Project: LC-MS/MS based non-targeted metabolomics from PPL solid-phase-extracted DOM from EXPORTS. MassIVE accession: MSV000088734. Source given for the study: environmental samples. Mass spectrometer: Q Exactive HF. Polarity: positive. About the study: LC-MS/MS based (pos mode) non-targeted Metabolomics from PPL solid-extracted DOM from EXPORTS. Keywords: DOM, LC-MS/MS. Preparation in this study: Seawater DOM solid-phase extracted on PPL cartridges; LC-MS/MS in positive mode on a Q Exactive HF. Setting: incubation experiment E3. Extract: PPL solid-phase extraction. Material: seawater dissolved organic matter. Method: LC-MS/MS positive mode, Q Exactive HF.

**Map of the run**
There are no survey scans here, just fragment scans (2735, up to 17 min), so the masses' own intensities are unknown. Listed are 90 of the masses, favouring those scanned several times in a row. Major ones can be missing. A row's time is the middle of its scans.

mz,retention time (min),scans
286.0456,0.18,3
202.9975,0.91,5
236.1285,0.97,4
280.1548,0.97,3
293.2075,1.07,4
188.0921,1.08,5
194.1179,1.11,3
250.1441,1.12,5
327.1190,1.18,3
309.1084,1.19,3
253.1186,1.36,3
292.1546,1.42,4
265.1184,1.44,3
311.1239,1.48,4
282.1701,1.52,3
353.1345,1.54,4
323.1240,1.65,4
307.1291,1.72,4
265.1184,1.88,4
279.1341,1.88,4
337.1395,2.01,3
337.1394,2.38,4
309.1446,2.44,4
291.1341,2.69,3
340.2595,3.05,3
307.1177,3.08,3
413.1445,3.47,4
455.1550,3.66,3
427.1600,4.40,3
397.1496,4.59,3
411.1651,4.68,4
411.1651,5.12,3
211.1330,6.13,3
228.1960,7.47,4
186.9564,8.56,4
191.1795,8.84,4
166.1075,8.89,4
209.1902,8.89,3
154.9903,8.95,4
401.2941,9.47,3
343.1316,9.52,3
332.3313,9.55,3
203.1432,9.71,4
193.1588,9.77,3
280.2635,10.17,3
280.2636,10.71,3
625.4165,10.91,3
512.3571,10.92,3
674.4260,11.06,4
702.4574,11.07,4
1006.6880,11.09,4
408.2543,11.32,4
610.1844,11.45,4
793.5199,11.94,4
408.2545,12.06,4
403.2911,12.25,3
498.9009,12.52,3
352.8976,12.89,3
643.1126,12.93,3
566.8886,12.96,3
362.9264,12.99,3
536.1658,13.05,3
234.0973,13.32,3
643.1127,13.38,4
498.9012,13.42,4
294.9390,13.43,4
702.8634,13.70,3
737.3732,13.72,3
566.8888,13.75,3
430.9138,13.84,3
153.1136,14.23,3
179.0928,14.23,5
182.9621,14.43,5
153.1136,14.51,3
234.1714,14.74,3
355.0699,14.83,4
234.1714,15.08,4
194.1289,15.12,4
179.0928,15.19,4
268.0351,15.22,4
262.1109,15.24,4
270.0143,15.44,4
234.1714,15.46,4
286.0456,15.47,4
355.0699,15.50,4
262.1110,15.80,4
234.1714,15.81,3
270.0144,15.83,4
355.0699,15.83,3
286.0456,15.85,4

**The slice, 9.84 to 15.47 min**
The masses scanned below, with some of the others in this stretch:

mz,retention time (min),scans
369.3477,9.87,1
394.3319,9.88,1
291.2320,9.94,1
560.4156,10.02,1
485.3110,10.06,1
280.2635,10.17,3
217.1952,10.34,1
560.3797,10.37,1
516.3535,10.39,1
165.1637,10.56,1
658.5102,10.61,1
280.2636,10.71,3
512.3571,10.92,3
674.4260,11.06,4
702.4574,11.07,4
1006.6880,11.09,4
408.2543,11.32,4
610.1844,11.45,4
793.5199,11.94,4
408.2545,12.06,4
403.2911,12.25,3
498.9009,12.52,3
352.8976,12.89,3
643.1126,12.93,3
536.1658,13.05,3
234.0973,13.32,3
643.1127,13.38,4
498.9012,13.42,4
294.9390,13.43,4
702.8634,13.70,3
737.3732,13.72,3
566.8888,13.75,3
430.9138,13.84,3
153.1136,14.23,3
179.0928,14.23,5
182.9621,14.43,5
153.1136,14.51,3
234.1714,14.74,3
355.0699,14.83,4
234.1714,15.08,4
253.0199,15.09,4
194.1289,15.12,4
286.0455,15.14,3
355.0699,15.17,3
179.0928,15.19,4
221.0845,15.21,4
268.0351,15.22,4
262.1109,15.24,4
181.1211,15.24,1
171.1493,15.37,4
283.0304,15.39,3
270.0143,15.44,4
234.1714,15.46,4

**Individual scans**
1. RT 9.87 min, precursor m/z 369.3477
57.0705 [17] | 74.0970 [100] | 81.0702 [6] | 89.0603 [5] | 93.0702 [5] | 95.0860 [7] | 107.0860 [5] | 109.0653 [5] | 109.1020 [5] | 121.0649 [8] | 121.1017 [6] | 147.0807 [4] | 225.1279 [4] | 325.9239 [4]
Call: The ion is C22H45N2O2+. (p = 0.96).
Annotated peaks:
  m/z 57.0705 C4H9+
  m/z 74.0970 C4H12N+
  m/z 81.0702 C6H9+
  m/z 93.0702 C7H9+
  m/z 95.0860 C7H11+
  m/z 107.0860 C8H11+
  m/z 109.0653 C7H9O+
  m/z 109.1020 C8H13+
  m/z 121.0649 C8H9O+
  m/z 121.1017 C9H13+
  m/z 147.0807 C10H11O+

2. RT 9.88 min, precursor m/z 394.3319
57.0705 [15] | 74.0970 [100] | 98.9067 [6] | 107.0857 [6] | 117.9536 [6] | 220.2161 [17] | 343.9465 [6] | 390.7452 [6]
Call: The ion is C24H44NO3+. (p = 0.99).
Annotated peaks:
  m/z 57.0705 C4H9+
  m/z 74.0970 C4H12N+
  m/z 107.0857 C8H11+

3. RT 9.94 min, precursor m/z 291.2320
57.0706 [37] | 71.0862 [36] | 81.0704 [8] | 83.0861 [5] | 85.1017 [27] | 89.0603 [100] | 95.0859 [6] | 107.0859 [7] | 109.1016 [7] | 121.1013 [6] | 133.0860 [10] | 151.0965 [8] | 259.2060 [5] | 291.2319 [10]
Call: The ion is C19H31O2+. (p = 0.99).
Annotated peaks:
  m/z 57.0706 C4H9+
  m/z 71.0862 C5H11+
  m/z 81.0704 C6H9+
  m/z 83.0861 C6H11+
  m/z 85.1017 C6H13+
  m/z 95.0859 C7H11+
  m/z 107.0859 C8H11+
  m/z 109.1016 C8H13+
  m/z 121.1013 C9H13+
  m/z 259.2060 C18H27O+ (CH4O lost)
  m/z 291.2319 C19H31O2+ (precursor)

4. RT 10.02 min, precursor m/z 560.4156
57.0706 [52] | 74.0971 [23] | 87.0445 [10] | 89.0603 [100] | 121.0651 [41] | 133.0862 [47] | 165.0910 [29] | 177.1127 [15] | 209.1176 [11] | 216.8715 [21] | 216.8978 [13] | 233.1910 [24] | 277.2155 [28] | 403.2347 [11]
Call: The ion is C30H58NO8+. (p = 1.00). Class: Benzene and substituted derivatives.
Annotated peaks:
  m/z 57.0706 C4H9+
  m/z 87.0445 C4H7O2+
  m/z 121.0651 C8H9O+
  m/z 165.0910 C10H13O2+
  m/z 209.1176 C12H17O3+
  m/z 233.1910 C16H25O+
  m/z 403.2347 C20H35O8+

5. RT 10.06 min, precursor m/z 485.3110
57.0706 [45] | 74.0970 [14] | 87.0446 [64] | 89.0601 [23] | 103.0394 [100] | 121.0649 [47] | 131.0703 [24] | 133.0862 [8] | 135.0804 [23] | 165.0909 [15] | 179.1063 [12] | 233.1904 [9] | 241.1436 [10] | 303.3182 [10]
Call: [M+H]+ of C26H44O8; a weak lead is CCCCCCCCc1ccc(OCCOCCOCCOCCOCCOCC(=O)O)cc1 or something close to it. (p = 0.51).
Annotated peaks:
  m/z 57.0706 C4H9+
  m/z 87.0446 C4H7O2+
  m/z 89.0601 C4H9O2+
  m/z 103.0394 C4H7O3+
  m/z 121.0649 C8H9O+
  m/z 131.0703 C6H11O3+
  m/z 133.0862 C6H13O3+
  m/z 135.0804 C9H11O+
  m/z 165.0909 C10H13O2+
  m/z 179.1063 C11H15O2+
  m/z 233.1904 C16H25O+
  m/z 241.1436 C13H21O4+

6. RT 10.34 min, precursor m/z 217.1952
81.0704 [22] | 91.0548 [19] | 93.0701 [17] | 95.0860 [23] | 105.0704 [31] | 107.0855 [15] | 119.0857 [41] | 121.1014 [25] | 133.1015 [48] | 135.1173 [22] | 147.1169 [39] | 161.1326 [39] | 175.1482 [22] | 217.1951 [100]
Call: The ion is C16H25+. (p = 1.00).
Annotated peaks:
  m/z 81.0704 C6H9+
  m/z 91.0548 C7H7+
  m/z 93.0701 C7H9+
  m/z 95.0860 C7H11+
  m/z 105.0704 C8H9+
  m/z 107.0855 C8H11+
  m/z 119.0857 C9H11+ (C7H14 lost)
  m/z 121.1014 C9H13+ (C7H12 lost)
  m/z 133.1015 C10H13+ (C6H12 lost)
  m/z 135.1173 C10H15+ (C6H10 lost)
  m/z 147.1169 C11H15+ (C5H10 lost)
  m/z 161.1326 C12H17+ (C4H8 lost)
  m/z 175.1482 C13H19+ (C3H6 lost)
  m/z 217.1951 C16H25+ (precursor)

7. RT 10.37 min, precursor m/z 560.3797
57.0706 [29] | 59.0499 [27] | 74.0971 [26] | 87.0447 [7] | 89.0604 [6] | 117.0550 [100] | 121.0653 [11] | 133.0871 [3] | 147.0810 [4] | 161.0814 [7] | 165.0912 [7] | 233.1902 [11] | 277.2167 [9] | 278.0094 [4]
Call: The ion is C29H54NO9+. (p = 1.00).
Annotated peaks:
  m/z 57.0706 C4H9+
  m/z 59.0499 C3H7O+
  m/z 87.0447 C4H7O2+
  m/z 89.0604 C4H9O2+
  m/z 117.0550 C5H9O3+
  m/z 121.0653 C8H9O+
  m/z 161.0814 C7H13O4+
  m/z 165.0912 C10H13O2+
  m/z 233.1902 C16H25O+
  m/z 277.2167 C18H29O2+

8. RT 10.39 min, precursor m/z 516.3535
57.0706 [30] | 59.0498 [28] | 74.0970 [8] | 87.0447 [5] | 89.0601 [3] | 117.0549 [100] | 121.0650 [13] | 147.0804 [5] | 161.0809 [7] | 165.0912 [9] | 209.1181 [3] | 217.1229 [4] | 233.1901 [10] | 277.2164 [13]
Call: Likely formula C27H46O8 ([M+NH4]+, ion C27H50NO8+). (p = 0.95).
Annotated peaks:
  m/z 57.0706 C4H9+
  m/z 59.0498 C3H7O+
  m/z 87.0447 C4H7O2+
  m/z 117.0549 C5H9O3+
  m/z 121.0650 C8H9O+
  m/z 147.0804 C10H11O+
  m/z 161.0809 C7H13O4+
  m/z 165.0912 C10H13O2+
  m/z 217.1229 C14H17O2+
  m/z 233.1901 C16H25O+
  m/z 277.2164 C18H29O2+
Chance of each structure for C27H46O8 [M+NH4]+:
  COC(=O)COCCOCCOCCOCCOCCOc1ccc(C(C)(C)CC(C)(C)C)cc1 (in silico) (23%)
  not listed (77%)

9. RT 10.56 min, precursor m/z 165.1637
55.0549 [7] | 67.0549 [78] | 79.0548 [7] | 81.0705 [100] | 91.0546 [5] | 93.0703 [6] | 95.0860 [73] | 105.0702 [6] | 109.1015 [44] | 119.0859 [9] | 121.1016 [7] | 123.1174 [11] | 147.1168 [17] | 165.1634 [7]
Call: The ion is C12H21+. (p = 1.00).
Annotated peaks:
  m/z 55.0549 C4H7+
  m/z 67.0549 C5H7+ (C7H14 lost)
  m/z 79.0548 C6H7+ (C6H14 lost)
  m/z 81.0705 C6H9+ (C6H12 lost)
  m/z 93.0703 C7H9+ (C5H12 lost)
  m/z 95.0860 C7H11+ (C5H10 lost)
  m/z 109.1015 C8H13+ (C4H8 lost)
  m/z 121.1016 C9H13+ (C3H8 lost)
  m/z 123.1174 C9H15+ (C3H6 lost)
  m/z 165.1634 C12H21+ (precursor)
Chance of each structure for C12H22O [M+H-H2O]+:
  Geosmin, CC1CCCC2(C)CCCCC12O (6%)
  dodeca-3,5-dien-2-ol, CCCCCCC=CC=CC(C)O (6%)
  CCC=CC=CC(O)CCCCC (in silico) (3%)
  not listed (85%)

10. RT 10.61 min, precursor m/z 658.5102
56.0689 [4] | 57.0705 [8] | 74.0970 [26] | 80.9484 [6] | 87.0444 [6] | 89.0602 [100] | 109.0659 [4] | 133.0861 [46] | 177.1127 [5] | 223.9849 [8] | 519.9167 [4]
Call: The ion is C33H72NO11+. (p = 0.97). Class: Organooxygen compounds.
Annotated peaks:
  m/z 57.0705 C4H9+
  m/z 87.0444 C4H7O2+
  m/z 89.0602 C4H9O2+
  m/z 109.0659 C7H9O+
  m/z 133.0861 C6H13O3+
  m/z 177.1127 C8H17O4+

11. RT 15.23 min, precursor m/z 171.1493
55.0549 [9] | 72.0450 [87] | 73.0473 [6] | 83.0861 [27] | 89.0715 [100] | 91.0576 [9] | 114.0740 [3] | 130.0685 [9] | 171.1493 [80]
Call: Likely formula C9H18N2O ([M+H]+, ion C9H19N2O+). (p = 0.89).
Annotated peaks:
  m/z 55.0549 C4H7+
  m/z 72.0450 C3H6NO+ (C6H13N lost)
  m/z 83.0861 C6H11+ (C3H8N2O lost)
  m/z 89.0715 C3H9N2O+ (C6H10 lost)
  m/z 171.1493 C9H19N2O+ (precursor)
Chance of each structure for C9H18N2O [M+H]+:
  3-Cyclohexyl-1,1-dimethylurea, CN(C)C(=O)NC1CCCCC1 (14%)
  not listed (86%)

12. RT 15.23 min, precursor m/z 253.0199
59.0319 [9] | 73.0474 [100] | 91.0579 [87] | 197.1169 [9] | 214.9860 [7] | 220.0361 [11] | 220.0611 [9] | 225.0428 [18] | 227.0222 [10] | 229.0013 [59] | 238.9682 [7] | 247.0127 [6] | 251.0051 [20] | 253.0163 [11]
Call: Likely iron adduct ion: FeC7H17O4S+. (p = 0.92)

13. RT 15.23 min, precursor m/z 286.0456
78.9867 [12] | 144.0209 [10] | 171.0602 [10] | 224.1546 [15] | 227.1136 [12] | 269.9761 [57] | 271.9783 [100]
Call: Likely inorganic or metal-containing ion. (p = 0.80)

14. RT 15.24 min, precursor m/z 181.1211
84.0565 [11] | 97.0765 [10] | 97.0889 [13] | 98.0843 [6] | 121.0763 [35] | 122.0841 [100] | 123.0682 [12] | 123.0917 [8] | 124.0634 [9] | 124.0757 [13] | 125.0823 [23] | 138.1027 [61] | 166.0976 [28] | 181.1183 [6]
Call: By mass alone: 166.0976 C8H12N3O+, 138.1027 C7H12N3+, 125.0823 C5H9N4+, 124.0757 C7H10NO+, 123.0917 C7H11N2+, 121.0763 C7H9N2+. No confident formula. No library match.

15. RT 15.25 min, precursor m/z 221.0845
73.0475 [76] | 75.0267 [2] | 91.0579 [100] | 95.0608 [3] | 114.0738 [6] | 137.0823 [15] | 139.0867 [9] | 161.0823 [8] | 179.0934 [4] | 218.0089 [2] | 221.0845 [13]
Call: Likely metal adduct ion. (p = 0.97)

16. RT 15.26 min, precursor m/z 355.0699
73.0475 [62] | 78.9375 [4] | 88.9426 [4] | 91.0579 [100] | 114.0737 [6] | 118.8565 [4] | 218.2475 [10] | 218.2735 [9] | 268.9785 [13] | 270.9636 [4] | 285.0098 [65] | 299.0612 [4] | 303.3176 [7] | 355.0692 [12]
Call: Likely siloxane background ion. (p = 0.95)

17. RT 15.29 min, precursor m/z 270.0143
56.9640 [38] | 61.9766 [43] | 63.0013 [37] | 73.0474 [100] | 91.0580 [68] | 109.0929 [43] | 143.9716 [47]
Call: Likely siloxane background ion. This scan alone may not settle the call. (p = 0.93)

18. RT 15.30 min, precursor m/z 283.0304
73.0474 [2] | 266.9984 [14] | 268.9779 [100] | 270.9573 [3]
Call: Likely inorganic or metal-containing ion. (p = 0.80)

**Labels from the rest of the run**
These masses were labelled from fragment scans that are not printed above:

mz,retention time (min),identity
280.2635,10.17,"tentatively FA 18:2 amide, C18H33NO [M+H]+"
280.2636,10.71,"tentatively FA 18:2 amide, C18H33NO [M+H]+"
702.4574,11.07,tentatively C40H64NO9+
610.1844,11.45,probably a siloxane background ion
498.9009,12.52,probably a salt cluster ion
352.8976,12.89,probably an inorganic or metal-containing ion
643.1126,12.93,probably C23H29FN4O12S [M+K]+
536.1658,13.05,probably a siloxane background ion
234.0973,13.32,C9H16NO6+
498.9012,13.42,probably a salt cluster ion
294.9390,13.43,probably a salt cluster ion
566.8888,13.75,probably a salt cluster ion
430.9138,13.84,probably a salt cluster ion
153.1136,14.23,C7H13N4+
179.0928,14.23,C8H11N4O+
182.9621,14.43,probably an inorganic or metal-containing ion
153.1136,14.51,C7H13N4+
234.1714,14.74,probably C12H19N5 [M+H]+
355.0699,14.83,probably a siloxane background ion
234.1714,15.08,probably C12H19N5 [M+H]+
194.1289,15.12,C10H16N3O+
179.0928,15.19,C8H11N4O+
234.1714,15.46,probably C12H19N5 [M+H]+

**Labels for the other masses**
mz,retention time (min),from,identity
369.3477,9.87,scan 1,C22H45N2O2+
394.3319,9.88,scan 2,C24H44NO3+
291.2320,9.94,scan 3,C19H31O2+
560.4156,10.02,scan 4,C30H58NO8+
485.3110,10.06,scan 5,"tentatively CCCCCCCCc1ccc(OCCOCCOCCOCCOCCOCC(=O)O)cc1 or an isomer, C26H44O8 [M+H]+, usually a lab contaminant"
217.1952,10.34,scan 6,C16H25+
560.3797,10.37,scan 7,C29H54NO9+
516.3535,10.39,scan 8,probably C27H46O8 [M+NH4]+
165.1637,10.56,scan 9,C12H21+
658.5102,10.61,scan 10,C33H72NO11+
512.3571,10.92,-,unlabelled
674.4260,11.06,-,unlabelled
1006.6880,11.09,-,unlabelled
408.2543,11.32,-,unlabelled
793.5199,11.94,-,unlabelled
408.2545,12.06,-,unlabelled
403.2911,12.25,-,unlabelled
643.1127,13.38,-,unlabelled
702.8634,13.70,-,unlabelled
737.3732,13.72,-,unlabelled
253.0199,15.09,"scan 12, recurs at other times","probably an iron adduct ion (perhaps background, or a peak's tail)"
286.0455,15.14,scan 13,probably an inorganic or metal-containing ion
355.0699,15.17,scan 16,probably a siloxane background ion
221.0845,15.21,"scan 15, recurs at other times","probably a metal adduct ion (perhaps background, or a peak's tail)"
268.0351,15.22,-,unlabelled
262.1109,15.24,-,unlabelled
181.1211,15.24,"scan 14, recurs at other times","unlabelled (perhaps background, or a peak's tail)"
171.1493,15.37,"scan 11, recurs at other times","probably C9H18N2O [M+H]+ (perhaps background, or a peak's tail)"
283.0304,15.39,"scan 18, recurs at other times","probably an inorganic or metal-containing ion (perhaps background, or a peak's tail)"
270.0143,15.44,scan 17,probably a siloxane background ion